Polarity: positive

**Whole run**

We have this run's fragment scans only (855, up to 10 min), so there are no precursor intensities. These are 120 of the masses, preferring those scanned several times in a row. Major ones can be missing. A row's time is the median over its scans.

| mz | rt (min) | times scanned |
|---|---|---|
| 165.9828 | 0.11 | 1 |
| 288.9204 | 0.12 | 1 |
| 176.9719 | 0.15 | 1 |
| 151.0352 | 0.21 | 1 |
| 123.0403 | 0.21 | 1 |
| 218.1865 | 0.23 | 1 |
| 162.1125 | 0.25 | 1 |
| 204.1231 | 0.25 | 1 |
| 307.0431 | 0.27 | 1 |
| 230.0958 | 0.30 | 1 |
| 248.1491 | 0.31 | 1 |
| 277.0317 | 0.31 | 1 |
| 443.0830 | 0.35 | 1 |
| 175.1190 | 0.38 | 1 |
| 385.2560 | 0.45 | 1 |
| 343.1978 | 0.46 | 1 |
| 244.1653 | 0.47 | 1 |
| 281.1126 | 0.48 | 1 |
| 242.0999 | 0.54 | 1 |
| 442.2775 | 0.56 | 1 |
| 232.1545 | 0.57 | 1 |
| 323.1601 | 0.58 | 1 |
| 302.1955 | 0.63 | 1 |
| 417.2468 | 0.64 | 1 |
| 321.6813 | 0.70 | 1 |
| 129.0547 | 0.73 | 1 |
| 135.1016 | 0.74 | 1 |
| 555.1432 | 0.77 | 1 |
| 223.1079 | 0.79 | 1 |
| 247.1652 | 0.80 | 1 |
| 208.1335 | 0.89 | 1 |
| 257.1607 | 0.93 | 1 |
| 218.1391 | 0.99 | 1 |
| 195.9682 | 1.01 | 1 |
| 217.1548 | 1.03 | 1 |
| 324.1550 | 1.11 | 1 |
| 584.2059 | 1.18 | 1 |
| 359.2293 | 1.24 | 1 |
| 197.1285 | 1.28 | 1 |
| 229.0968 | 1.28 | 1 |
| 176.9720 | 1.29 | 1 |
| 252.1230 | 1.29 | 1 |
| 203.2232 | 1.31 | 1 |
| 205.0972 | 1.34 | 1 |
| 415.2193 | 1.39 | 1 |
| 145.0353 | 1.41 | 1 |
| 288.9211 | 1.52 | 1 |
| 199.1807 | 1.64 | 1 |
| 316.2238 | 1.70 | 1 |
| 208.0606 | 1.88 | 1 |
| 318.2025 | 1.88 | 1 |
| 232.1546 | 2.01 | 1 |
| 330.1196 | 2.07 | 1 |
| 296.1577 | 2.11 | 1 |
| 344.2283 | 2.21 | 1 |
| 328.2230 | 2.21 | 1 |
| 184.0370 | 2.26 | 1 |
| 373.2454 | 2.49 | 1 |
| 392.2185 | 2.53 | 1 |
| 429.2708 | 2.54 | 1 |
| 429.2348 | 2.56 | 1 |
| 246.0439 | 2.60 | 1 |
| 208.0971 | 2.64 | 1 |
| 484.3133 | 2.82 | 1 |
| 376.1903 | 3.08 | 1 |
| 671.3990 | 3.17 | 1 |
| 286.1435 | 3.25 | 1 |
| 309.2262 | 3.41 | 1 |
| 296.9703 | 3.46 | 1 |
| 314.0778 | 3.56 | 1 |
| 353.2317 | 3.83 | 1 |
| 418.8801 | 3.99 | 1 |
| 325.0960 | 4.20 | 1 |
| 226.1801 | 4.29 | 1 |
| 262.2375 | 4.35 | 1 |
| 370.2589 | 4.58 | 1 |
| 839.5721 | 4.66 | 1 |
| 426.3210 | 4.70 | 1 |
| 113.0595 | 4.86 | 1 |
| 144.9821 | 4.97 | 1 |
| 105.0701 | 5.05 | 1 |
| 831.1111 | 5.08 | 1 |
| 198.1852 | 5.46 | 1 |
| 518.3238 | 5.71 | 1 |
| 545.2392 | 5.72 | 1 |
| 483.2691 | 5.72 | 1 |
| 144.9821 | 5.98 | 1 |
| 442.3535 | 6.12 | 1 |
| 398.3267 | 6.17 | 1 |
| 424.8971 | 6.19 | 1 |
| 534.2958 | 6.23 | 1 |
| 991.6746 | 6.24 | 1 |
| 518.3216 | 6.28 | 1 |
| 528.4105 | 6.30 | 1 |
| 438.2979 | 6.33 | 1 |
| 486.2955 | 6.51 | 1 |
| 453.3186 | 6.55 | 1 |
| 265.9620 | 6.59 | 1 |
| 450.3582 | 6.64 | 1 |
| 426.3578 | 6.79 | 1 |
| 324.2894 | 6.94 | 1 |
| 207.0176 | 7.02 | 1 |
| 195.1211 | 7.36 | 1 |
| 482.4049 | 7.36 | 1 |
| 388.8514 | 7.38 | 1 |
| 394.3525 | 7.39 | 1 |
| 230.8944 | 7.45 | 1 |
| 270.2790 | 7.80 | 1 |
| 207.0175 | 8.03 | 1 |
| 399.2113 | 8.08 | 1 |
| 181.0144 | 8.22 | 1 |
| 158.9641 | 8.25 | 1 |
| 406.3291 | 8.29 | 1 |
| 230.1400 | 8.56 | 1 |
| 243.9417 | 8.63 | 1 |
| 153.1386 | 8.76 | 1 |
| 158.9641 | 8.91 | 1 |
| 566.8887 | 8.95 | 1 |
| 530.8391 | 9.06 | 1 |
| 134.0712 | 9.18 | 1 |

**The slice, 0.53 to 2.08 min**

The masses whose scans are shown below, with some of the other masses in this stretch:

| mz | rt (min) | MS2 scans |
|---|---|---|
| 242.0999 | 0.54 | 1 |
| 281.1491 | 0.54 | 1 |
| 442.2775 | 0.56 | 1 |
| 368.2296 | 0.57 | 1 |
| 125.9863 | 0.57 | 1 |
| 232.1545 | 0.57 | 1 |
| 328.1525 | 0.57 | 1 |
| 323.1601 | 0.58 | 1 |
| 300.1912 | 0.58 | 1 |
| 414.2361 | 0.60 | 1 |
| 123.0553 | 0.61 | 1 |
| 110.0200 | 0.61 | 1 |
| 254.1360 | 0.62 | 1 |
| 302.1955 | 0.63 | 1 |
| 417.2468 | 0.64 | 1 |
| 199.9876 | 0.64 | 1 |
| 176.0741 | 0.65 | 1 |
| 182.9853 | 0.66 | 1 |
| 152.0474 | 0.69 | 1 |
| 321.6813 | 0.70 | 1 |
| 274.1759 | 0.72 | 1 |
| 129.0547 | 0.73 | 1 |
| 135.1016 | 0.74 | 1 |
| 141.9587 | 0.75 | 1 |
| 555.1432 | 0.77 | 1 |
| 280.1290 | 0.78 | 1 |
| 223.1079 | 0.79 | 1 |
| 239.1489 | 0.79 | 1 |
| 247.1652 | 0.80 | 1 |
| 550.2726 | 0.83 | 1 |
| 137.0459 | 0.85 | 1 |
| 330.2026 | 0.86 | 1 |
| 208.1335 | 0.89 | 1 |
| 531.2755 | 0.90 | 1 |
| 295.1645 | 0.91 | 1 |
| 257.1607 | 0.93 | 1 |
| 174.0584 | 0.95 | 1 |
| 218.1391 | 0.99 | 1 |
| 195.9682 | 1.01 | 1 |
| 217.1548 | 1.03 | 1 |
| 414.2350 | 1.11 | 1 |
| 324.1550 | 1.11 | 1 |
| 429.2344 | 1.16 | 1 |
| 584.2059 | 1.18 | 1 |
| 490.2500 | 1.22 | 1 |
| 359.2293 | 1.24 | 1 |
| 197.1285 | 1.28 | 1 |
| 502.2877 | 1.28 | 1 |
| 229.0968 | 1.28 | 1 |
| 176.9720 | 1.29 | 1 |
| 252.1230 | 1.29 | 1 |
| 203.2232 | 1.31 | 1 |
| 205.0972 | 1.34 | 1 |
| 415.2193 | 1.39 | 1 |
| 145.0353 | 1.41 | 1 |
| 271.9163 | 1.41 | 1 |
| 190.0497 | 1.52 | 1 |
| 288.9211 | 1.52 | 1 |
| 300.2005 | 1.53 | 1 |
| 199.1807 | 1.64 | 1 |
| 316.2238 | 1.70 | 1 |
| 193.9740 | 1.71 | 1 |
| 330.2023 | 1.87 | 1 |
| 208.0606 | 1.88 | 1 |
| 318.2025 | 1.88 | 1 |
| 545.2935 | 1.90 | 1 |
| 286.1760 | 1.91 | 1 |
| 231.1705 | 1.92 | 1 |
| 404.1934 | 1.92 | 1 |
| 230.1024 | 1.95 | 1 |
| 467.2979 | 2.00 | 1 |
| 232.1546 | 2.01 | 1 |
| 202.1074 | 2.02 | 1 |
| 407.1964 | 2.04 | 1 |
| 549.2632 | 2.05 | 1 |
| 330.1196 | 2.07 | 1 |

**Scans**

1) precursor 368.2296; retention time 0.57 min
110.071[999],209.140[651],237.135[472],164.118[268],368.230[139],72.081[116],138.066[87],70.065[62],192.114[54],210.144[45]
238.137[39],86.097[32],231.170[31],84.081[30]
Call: C17H30N5O4+; most likely C17H29N5O4 as [M+H]+. No structure assigned. Estimated probability 0.99.
Peaks:
- 70.065 = C4H8N+
- 72.081 = C4H10N+
- 110.071 = C5H8N3+
- 138.066 = C6H8N3O+
- 164.118 = C9H14N3+
- 192.114 = C10H14N3O+ (C7H16N2O3 lost)
- 209.140 = C10H17N4O+ (C7H13NO3 lost)
- 237.135 = C11H17N4O2+ (C6H13NO2 lost)
- 368.230 = C17H30N5O4+ precursor
Structure candidates for C17H29N5O4 [M+H]+, most likely first:
- CCC(C)C(NC(=O)C(NC(=O)C(N)Cc1cnc[nH]1)C(C)C)C(=O)O: 0.17
- CC(C)CC(NC(=O)C(NC(=O)C(N)Cc1cnc[nH]1)C(C)C)C(=O)O: 0.06
- something else: 0.77

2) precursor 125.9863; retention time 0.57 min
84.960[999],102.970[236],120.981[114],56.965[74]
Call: Probably not a sample metabolite as such: calcium adduct ion, CaC3H4NO2+. Estimated probability 0.65.

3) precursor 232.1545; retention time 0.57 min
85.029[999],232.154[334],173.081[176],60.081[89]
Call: Lipid: CAR 4:0 (C11H21NO4, [M+H]+).
Peaks:
- 60.081 = C3H10N+ (C8H12O4 lost)
- 85.029 = C4H5O2+ (C7H17NO2 lost)
- 173.081 = C8H13O4+ (C3H9N lost)
- 232.154 = C11H22NO4+ precursor

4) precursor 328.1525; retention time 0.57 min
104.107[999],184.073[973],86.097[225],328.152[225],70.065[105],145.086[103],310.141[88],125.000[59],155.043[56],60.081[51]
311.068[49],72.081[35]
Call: A weak lead: LPC 4:0, C12H26NO7P, [M+H]+. Estimated probability 0.61.
Peaks:
- 60.081 = C3H10N+
- 70.065 = C4H8N+
- 86.097 = C5H12N+
- 104.107 = C5H14NO+
- 125.000 = C2H6O4P+
- 145.086 = C7H13O3+ (C5H14NO4P lost)
- 184.073 = C5H15NO4P+ (C7H12O3 lost)
- 310.141 = C12H25NO6P+ (H2O lost)
- 328.152 = C12H27NO7P+ precursor

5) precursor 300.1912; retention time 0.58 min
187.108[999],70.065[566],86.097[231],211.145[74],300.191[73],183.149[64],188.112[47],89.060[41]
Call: C14H26N3O4+; most likely C14H25N3O4 as [M+H]+. No structure assigned. Estimated probability 1.00. Class: Carboxylic acids and derivatives.
Peaks:
- 70.065 = C4H8N+
- 86.097 = C5H12N+
- 183.149 = C10H19N2O+ (C4H7NO3 lost)
- 187.108 = C8H15N2O3+ (C6H11NO lost)
- 211.145 = C11H19N2O2+ (C3H7NO2 lost)
- 300.191 = C14H26N3O4+ precursor
Structure candidates for C14H25N3O4 [M+H]+, most likely first:
- Ile-Pro-Ala, CCC(C)C(N)C(=O)N1CCCC1C(=O)NC(C)C(=O)O: 0.16
- Leu-Pro-Ala, CC(C)CC(N)C(=O)N1CCCC1C(=O)NC(C)C(=O)O: 0.11
- something else: 0.73

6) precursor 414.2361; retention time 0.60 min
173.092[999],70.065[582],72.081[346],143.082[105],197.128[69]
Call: Tentative composition C18H32N5O6+. Estimated probability 0.69.
Peaks:
- 70.065 = C4H8N+
- 72.081 = C4H10N+
- 143.082 = C6H11N2O2+
- 173.092 = C7H13N2O3+
- 197.128 = C10H17N2O2+

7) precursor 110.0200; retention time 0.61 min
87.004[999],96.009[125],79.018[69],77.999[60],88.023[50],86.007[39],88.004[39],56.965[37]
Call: Reads as inorganic or metal-containing ion. Estimated probability 0.81.

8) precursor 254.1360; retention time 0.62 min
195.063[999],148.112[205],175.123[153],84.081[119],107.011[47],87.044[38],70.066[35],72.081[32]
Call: Elutes with scan 3, and together they fit one molecule, C11H21NO4, as [M+H]+ there and [M+Na]+ here. That would make the ion C11H21NNaO4+.
Peaks:
- 84.081 = C5H10N+ (C6H11NaO4 lost)
- 107.011 = C4H4NaO2+ (C7H17NO2 lost)
- 148.112 = C10H14N+
- 195.063 = C8H12NaO4+ (C3H9N lost)

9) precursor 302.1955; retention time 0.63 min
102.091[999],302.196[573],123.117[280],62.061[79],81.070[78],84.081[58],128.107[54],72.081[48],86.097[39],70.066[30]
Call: Tentatively CC1(C)CC(OC(=O)CCC(=O)O)CC(C)(C)N1CCO (C15H27NO5, [M+H]+). Estimated probability 0.64.
Peaks:
- 62.061 = C2H8NO+
- 72.081 = C4H10N+
- 81.070 = C6H9+
- 84.081 = C5H10N+
- 102.091 = C5H12NO+
- 123.117 = C9H15+ (C6H13NO5 lost)
- 128.107 = C7H14NO+ (C8H14O4 lost)
- 302.196 = C15H28NO5+ precursor
Structure candidates for C15H27NO5 [M+H]+, most likely first:
- CC1(C)CC(OC(=O)CCC(=O)O)CC(C)(C)N1CCO: 0.64
- CC1(C)CC(O)CC(C)(C)N1CCOC(=O)CCC(=O)O: 0.05
- CCON1C(C)(C)CC(OC(=O)CCC(=O)O)CC1(C)C: 0.04
- CC(O)N1C(C)(C)CC(OC(=O)CCC(=O)O)CC1(C)C: 0.03
- something else: 0.24

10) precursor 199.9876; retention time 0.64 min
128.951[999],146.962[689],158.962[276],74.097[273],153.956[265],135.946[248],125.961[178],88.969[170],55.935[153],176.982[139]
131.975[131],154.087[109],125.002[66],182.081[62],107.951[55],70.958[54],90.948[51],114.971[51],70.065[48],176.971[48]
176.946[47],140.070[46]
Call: Reads as inorganic or metal-containing ion. Estimated probability 0.80.

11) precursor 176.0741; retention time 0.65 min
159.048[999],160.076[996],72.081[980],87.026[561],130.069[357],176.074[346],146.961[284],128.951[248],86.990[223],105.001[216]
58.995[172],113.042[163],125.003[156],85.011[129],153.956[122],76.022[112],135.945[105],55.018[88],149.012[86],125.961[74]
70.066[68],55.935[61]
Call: C7H14NO2S+; most likely C7H13NO2S as [M+H]+. No structure assigned. Estimated probability 0.90. Class: Carboxylic acids and derivatives.
Peaks:
- 55.018 = C3H3O+ (C4H11NOS lost)
- 58.995 = C2H3S+ (C5H11NO2 lost)
- 70.066 = C4H8N+ (C3H6O2S lost)
- 72.081 = C4H10N+ (C3H4O2S lost)
- 76.022 = C2H6NS+ (C5H8O2 lost)
- 85.011 = C4H5S+ (C3H9NO2 lost)
- 86.990 = C3H3OS+ (C4H11NO lost)
- 87.026 = C4H7S+ (C3H7NO2 lost)
- 105.001 = C3H5O2S+ (C4H9N lost)
- 113.042 = C6H9S+ (CH5NO2 lost)
- 130.069 = C6H12NS+ (CH2O2 lost)
- 159.048 = C7H11O2S+ (NH3 lost)
- 176.074 = C7H14NO2S+ precursor
Structure candidates for C7H13NO2S [M+H]+, most likely first:
- 5,6-dimethylthiomorpholine-3-carboxylic acid, CC1NC(C(=O)O)CSC1C: 0.30
- 2-propan-2-yl-1,3-thiazolidine-4-carboxylic acid, CC(C)C1NC(C(=O)O)CS1: 0.11
- 2-propyl-1,3-thiazolidine-4-carboxylic acid, CCCC1NC(C(=O)O)CS1: 0.09
- something else: 0.50

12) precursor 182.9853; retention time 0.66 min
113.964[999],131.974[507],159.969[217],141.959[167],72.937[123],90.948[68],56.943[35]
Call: Reads as inorganic or metal-containing ion. Estimated probability 0.80.

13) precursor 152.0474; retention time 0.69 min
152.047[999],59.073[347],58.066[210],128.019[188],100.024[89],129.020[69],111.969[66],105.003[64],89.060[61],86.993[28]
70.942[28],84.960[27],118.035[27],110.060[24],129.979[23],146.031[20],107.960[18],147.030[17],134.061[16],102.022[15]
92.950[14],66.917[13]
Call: Fragments with one fitting formula: 89.060 C4H9O2+, 58.066 C3H8N+.

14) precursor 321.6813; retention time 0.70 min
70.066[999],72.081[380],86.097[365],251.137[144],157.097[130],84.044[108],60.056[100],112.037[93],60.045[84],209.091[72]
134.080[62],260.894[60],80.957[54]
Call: Fragments with one fitting formula: 86.097 C5H12N+, 84.044 C4H6NO+, 72.081 C4H10N+, 70.066 C4H8N+, 60.045 C2H6NO+.

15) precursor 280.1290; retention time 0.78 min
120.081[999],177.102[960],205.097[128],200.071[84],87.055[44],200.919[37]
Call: C13H18N3O4+; most likely C13H17N3O4 as [M+H]+. No structure assigned. Estimated probability 0.98. Class: Carboxylic acids and derivatives.
Peaks:
- 87.055 = C3H7N2O+ (C10H11NO3 lost)
- 120.081 = C8H10N+ (C5H8N2O4 lost)
- 177.102 = C10H13N2O+ (C3H5NO3 lost)
- 200.071 = C12H10NO2+
- 205.097 = C11H13N2O2+ (C2H5NO2 lost)
Structure candidates for C13H17N3O4 [M+H]+, most likely first:
- Gly-Phe-Gly, NCC(=O)NC(Cc1ccccc1)C(=O)NCC(=O)O: 0.16
- Gly-Gly-Phe, NCC(=O)NCC(=O)NC(Cc1ccccc1)C(=O)O: 0.07
- Phe-Gly-Gly, NC(Cc1ccccc1)C(=O)NCC(=O)NCC(=O)O: 0.06
- something else: 0.71

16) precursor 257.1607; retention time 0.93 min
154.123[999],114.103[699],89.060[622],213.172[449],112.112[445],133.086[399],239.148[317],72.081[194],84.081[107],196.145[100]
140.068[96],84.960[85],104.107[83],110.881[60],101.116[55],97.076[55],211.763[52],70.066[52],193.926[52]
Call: C11H21N4O3+; most likely C11H20N4O3 as [M+H]+. No structure assigned. Estimated probability 0.73.
Peaks:
- 70.066 = C4H8N+ (C7H13N3O3 lost)
- 72.081 = C4H10N+ (C7H11N3O3 lost)
- 84.081 = C5H10N+ (C6H11N3O3 lost)
- 97.076 = C5H9N2+ (C6H12N2O3 lost)
- 104.107 = C5H14NO+ (C6H7N3O2 lost)
- 112.112 = C7H14N+ (C4H7N3O3 lost)
- 114.103 = C5H12N3+ (C6H9NO3 lost)
- 154.123 = C9H16NO+ (C2H5N3O2 lost)
- 196.145 = C10H18N3O+ (CH3NO2 lost)
- 213.172 = C10H21N4O+ (CO2 lost)

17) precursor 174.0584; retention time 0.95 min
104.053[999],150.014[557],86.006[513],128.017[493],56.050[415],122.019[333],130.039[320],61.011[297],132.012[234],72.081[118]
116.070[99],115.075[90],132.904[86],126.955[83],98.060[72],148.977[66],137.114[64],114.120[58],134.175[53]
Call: Ion formula C7H12NO2S+; adduct and structure open. Estimated probability 0.96.
Peaks:
- 56.050 = C3H6N+ (C4H6O2S lost)
- 61.011 = C2H5S+ (C5H7NO2 lost)
- 72.081 = C4H10N+ (C3H2O2S lost)
- 86.006 = C3H4NS+ (C4H8O2 lost)
- 98.060 = C5H8NO+ (C2H4OS lost)
- 104.053 = C4H10NS+ (C3H2O2 lost)
- 115.075 = C6H11O2+ (CHNS lost)
- 116.070 = C5H10NO2+ (C2H2S lost)
- 122.019 = C7H6S+•
- 128.017 = C5H6NOS+ (C2H6O lost)
- 132.012 = C4H6NO2S+ (C3H6 lost)

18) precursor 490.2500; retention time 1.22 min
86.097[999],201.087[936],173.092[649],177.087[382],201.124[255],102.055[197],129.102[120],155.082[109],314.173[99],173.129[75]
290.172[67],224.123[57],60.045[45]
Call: C20H36N5O9+; most likely C20H35N5O9 as [M+H]+. No structure assigned. Estimated probability 0.98. Class: Polypeptides.
Peaks:
- 60.045 = C2H6NO+
- 86.097 = C5H12N+
- 102.055 = C4H8NO2+
- 129.102 = C6H13N2O+
- 155.082 = C7H11N2O2+
- 173.092 = C7H13N2O3+
- 173.129 = C8H17N2O2+
- 177.087 = C6H13N2O4+
- 201.087 = C8H13N2O4+
- 201.124 = C9H17N2O3+
- 290.172 = C12H24N3O5+

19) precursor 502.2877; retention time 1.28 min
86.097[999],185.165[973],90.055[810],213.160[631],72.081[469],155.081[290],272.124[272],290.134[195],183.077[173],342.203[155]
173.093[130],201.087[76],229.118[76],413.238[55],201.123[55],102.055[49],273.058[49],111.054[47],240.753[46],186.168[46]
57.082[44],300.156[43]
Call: C22H40N5O8+; most likely C22H39N5O8 as [M+H]+. No structure assigned. Estimated probability 0.93. Class: Polypeptides.
Peaks:
- 72.081 = C4H10N+
- 86.097 = C5H12N+
- 90.055 = C3H8NO2+
- 102.055 = C4H8NO2+
- 155.081 = C7H11N2O2+
- 173.093 = C7H13N2O3+
- 183.077 = C8H11N2O3+
- 185.165 = C10H21N2O+
- 201.087 = C8H13N2O4+
- 201.123 = C9H17N2O3+
- 213.160 = C11H21N2O2+
- 229.118 = C10H17N2O4+
- 272.124 = C11H18N3O5+
- 290.134 = C11H20N3O6+
- 300.156 = C13H22N3O5+
- 342.203 = C16H28N3O5+ (C6H12N2O3 lost)

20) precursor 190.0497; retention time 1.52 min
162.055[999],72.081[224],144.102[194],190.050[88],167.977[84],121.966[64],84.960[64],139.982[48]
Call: C10H8NO3+; most likely C10H7NO3 as [M+H]+. No structure assigned. Estimated probability 0.96.
Peaks:
- 162.055 = C9H8NO2+ (CO lost)
- 190.050 = C10H8NO3+ precursor

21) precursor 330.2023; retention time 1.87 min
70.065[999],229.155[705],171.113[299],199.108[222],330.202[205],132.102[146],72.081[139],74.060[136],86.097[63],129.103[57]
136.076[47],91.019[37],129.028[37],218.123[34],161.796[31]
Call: C15H28N3O5+; most likely C15H27N3O5 as [M+H]+. No structure assigned. Estimated probability 0.99. Class: Carboxylic acids and derivatives.
Peaks:
- 70.065 = C4H8N+
- 72.081 = C4H10N+
- 74.060 = C3H8NO+
- 86.097 = C5H12N+
- 129.103 = C6H13N2O+
- 132.102 = C6H14NO2+ (C9H14N2O3 lost)
- 136.076 = C8H10NO+ (C7H18N2O4 lost)
- 171.113 = C8H15N2O2+ (C7H13NO3 lost)
- 199.108 = C9H15N2O3+ (C6H13NO2 lost)
- 229.155 = C11H21N2O3+ (C4H7NO2 lost)
- 330.202 = C15H28N3O5+ precursor
Structure candidates for C15H27N3O5 [M+H]+, most likely first:
- Thr-Pro-Ile, CCC(C)C(NC(=O)C1CCCN1C(=O)C(N)C(C)O)C(=O)O: 0.27
- Thr-Pro-Leu, CC(C)CC(NC(=O)C1CCCN1C(=O)C(N)C(C)O)C(=O)O: 0.15
- something else: 0.58

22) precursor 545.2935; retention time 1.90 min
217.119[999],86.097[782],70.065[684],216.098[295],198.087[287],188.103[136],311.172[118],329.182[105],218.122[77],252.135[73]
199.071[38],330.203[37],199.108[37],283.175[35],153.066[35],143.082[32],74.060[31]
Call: C23H41N6O9+; most likely C23H40N6O9 as [M+H]+. No structure assigned. Estimated probability 0.98. Class: Polypeptides.
Peaks:
- 70.065 = C4H8N+
- 86.097 = C5H12N+
- 188.103 = C7H14N3O3+
- 198.087 = C8H12N3O3+
- 216.098 = C8H14N3O4+
- 217.119 = C9H17N2O4+
- 252.135 = C12H18N3O3+
- 311.172 = C14H23N4O4+
Structure candidates for C23H40N6O9 [M+H]+, most likely first:
- CC(C)CC(NC(=O)C(NC(=O)C(N)CC(N)=O)C(C)O)C(=O)N1CCCC1C(=O)NC(C(=O)O)C(C)O: 0.08
- CCC(C)C(NC(=O)C(NC(=O)C(N)CC(N)=O)C(C)O)C(=O)N1CCCC1C(=O)NC(C(=O)O)C(C)O (in silico): 0.03
- something else: 0.89

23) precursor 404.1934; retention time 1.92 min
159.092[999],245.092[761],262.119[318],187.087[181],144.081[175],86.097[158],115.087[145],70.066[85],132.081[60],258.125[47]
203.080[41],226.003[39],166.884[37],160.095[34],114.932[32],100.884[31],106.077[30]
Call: C19H26N5O5+; most likely C19H25N5O5 as [M+H]+. No structure assigned. Estimated probability 0.98. Class: Polypeptides.
Peaks:
- 70.066 = C4H8N+
- 86.097 = C5H12N+
- 115.087 = C5H11N2O+
- 132.081 = C9H10N+
- 144.081 = C10H10N+
- 159.092 = C10H11N2+
- 187.087 = C11H11N2O+
- 245.092 = C13H13N2O3+ (C6H13N3O2 lost)
- 258.125 = C14H16N3O2+ (C5H10N2O3 lost)
- 262.119 = C13H16N3O3+ (C6H10N2O2 lost)
Structure candidates for C19H25N5O5 [M+H]+, most likely first:
- CC(N)C(=O)NC(C)C(=O)NC(Cc1c[nH]c2ccccc12)C(=O)NCC(=O)O (in silico): 0.22
- something else: 0.78

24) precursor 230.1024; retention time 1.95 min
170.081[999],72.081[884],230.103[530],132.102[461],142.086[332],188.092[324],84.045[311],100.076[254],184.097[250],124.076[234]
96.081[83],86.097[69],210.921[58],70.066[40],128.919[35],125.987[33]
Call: Tentative composition C10H16NO5+. Estimated probability 0.57.
Peaks:
- 70.066 = C4H8N+ (C6H8O5 lost)
- 72.081 = C4H10N+ (C6H6O5 lost)
- 84.045 = C4H6NO+ (C6H10O4 lost)
- 86.097 = C5H12N+ (C5H4O5 lost)
- 96.081 = C6H10N+ (C4H6O5 lost)
- 100.076 = C5H10NO+ (C5H6O4 lost)
- 124.076 = C7H10NO+ (C3H6O4 lost)
- 132.102 = C6H14NO2+ (C4H2O3 lost)
- 142.086 = C7H12NO2+ (C3H4O3 lost)
- 170.081 = C8H12NO3+ (C2H4O2 lost)
- 184.097 = C9H14NO3+ (CH2O2 lost)
- 188.092 = C8H14NO4+ (C2H2O lost)
- 230.103 = C10H16NO5+ precursor

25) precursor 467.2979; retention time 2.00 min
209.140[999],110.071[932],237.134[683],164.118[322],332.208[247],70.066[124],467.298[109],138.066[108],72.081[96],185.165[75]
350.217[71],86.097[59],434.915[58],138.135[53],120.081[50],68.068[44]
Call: C22H39N6O5+; most likely C22H38N6O5 as [M+H]+. No structure assigned. Estimated probability 0.92.
Peaks:
- 70.066 = C4H8N+
- 72.081 = C4H10N+
- 86.097 = C5H12N+
- 110.071 = C5H8N3+
- 120.081 = C8H10N+
- 138.066 = C6H8N3O+
- 164.118 = C9H14N3+
- 185.165 = C10H21N2O+
- 209.140 = C10H17N4O+
- 237.134 = C11H17N4O2+
- 332.208 = C17H26N5O2+ (C5H13NO3 lost)
- 467.298 = C22H39N6O5+ precursor

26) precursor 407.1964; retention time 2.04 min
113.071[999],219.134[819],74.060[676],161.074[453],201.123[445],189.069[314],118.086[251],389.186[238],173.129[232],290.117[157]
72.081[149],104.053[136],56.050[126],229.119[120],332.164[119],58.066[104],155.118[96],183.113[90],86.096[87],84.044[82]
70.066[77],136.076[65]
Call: C16H31N4O6S+; most likely C16H30N4O6S as [M+H]+. No structure assigned. Estimated probability 0.99.
Peaks:
- 56.050 = C3H6N+
- 58.066 = C3H8N+
- 70.066 = C4H8N+
- 72.081 = C4H10N+
- 74.060 = C3H8NO+
- 84.044 = C4H6NO+
- 86.096 = C5H12N+
- 104.053 = C4H10NS+
- 113.071 = C5H9N2O+
- 118.086 = C5H12NO2+
- 136.076 = C8H10NO+
- 155.118 = C8H15N2O+
- 161.074 = C6H13N2OS+
- 173.129 = C8H17N2O2+
- 183.113 = C9H15N2O2+
- 201.123 = C9H17N2O3+
- 219.134 = C9H19N2O4+ (C7H12N2O2S lost)
- 229.119 = C10H17N2O4+ (C6H14N2O2S lost)
- 290.117 = C11H20N3O4S+ (C5H11NO2 lost)
- 332.164 = C14H26N3O4S+ (C2H5NO2 lost)
- 389.186 = C16H29N4O5S+ (H2O lost)
Structure candidates for C16H30N4O6S [M+H]+, most likely first:
- CSCCC(NC(=O)CN)C(=O)NC(C(=O)NC(C(=O)O)C(C)C)C(C)O (in silico): 0.20
- something else: 0.80

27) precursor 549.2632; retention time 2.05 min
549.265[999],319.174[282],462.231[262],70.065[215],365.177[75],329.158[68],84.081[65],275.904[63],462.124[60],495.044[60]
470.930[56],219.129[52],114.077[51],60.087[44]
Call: Tentative composition C23H38N6NaO8+. This ion alone may not settle the call. Estimated probability 0.65.
Peaks:
- 70.065 = C4H8N+
- 84.081 = C5H10N+
- 365.177 = C10H26N6NaO7+ (C13H12O lost)
- 462.231 = C20H33N5NaO6+ (C3H5NO2 lost)
- 549.265 = C23H38N6NaO8+ precursor

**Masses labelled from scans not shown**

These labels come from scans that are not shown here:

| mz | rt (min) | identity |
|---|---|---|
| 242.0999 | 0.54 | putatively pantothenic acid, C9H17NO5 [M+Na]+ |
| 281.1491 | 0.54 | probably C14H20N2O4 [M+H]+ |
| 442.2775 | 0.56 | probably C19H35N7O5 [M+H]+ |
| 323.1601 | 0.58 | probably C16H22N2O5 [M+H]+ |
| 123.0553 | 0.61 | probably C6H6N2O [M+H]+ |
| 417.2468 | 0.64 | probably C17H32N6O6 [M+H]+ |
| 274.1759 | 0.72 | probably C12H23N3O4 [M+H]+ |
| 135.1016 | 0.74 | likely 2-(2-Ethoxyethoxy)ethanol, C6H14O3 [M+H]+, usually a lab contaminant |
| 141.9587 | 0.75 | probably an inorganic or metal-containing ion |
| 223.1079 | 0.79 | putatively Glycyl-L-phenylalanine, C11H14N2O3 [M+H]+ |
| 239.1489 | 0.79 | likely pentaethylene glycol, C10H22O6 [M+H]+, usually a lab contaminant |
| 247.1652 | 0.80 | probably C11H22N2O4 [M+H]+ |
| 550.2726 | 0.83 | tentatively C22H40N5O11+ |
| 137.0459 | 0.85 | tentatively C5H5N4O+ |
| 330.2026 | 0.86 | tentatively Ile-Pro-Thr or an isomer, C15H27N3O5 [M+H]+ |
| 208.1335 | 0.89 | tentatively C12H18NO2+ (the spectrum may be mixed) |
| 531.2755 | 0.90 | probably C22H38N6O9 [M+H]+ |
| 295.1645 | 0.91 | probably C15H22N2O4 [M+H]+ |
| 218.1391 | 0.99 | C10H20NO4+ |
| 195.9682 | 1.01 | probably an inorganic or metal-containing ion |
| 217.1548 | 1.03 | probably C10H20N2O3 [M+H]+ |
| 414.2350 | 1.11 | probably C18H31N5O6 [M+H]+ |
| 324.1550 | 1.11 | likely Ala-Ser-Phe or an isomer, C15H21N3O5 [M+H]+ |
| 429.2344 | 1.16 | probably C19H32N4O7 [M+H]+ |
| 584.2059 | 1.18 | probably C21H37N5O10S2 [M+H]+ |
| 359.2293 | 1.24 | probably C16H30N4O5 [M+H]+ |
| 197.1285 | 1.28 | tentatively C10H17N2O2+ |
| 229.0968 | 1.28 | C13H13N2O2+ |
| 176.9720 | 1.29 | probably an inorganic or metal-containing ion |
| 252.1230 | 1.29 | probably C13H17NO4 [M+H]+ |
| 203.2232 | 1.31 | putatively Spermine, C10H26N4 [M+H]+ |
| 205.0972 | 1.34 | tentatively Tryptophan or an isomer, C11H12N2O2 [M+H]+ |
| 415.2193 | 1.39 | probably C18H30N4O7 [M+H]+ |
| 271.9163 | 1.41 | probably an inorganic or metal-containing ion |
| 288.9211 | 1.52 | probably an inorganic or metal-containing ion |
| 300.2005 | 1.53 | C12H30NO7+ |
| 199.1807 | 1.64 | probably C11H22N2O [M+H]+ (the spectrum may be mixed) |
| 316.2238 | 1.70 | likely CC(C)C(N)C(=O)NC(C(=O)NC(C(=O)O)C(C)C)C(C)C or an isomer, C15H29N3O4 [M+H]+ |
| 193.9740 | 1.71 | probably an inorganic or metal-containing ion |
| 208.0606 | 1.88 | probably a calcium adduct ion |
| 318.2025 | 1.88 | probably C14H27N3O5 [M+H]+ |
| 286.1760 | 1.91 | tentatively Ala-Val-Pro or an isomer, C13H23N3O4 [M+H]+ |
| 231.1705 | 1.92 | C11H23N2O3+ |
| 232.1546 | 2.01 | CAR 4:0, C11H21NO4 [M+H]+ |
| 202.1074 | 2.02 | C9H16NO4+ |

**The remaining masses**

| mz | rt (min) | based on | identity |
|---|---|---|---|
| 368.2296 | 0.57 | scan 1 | probably C17H29N5O4 [M+H]+ |
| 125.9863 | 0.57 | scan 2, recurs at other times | probably a calcium adduct ion (perhaps background, or a peak's tail) |
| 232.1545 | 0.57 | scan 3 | CAR 4:0, C11H21NO4 [M+H]+ |
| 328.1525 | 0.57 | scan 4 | tentatively LPC 4:0, C12H26NO7P [M+H]+ |
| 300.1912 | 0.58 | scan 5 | probably C14H25N3O4 [M+H]+ |
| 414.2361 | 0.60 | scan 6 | tentatively C18H32N5O6+ |
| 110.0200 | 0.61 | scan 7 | probably an inorganic or metal-containing ion |
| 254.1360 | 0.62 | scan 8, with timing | probably [M+Na]+ of the molecule that gives 232.1545 (CAR 4:0) |
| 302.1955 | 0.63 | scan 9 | tentatively CC1(C)CC(OC(=O)CCC(=O)O)CC(C)(C)N1CCO, C15H27NO5 [M+H]+, usually a lab contaminant |
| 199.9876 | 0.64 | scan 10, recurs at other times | probably an inorganic or metal-containing ion (perhaps background, or a peak's tail) |
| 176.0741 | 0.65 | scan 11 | probably C7H13NO2S [M+H]+ |
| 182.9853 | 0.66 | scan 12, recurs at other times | probably an inorganic or metal-containing ion (perhaps background, or a peak's tail) |
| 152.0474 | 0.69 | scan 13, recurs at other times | no label (perhaps background, or a peak's tail) |
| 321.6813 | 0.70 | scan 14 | no label |
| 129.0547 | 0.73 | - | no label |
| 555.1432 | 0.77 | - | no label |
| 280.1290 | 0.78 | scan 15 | probably C13H17N3O4 [M+H]+ |
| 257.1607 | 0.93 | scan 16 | probably C11H20N4O3 [M+H]+ |
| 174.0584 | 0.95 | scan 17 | C7H12NO2S+ |
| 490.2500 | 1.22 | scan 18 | probably C20H35N5O9 [M+H]+ |
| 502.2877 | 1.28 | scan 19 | probably C22H39N5O8 [M+H]+ |
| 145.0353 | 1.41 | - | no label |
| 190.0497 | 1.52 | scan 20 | probably C10H7NO3 [M+H]+ |
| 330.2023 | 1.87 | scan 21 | probably C15H27N3O5 [M+H]+ |
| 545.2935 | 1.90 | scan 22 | probably C23H40N6O9 [M+H]+ |
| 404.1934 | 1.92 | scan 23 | probably C19H25N5O5 [M+H]+ |
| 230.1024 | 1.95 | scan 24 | tentatively C10H16NO5+ |
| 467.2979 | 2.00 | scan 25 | probably C22H38N6O5 [M+H]+ |
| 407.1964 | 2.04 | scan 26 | probably C16H30N4O6S [M+H]+ |
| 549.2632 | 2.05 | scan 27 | tentatively C23H38N6NaO8+ |
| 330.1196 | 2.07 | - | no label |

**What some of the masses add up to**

- At 0.57 min, 2 masses probably come from one molecule, CAR 4:0 (C11H21NO4): 232.1545 [M+H]+ and 254.1360 [M+Na]+.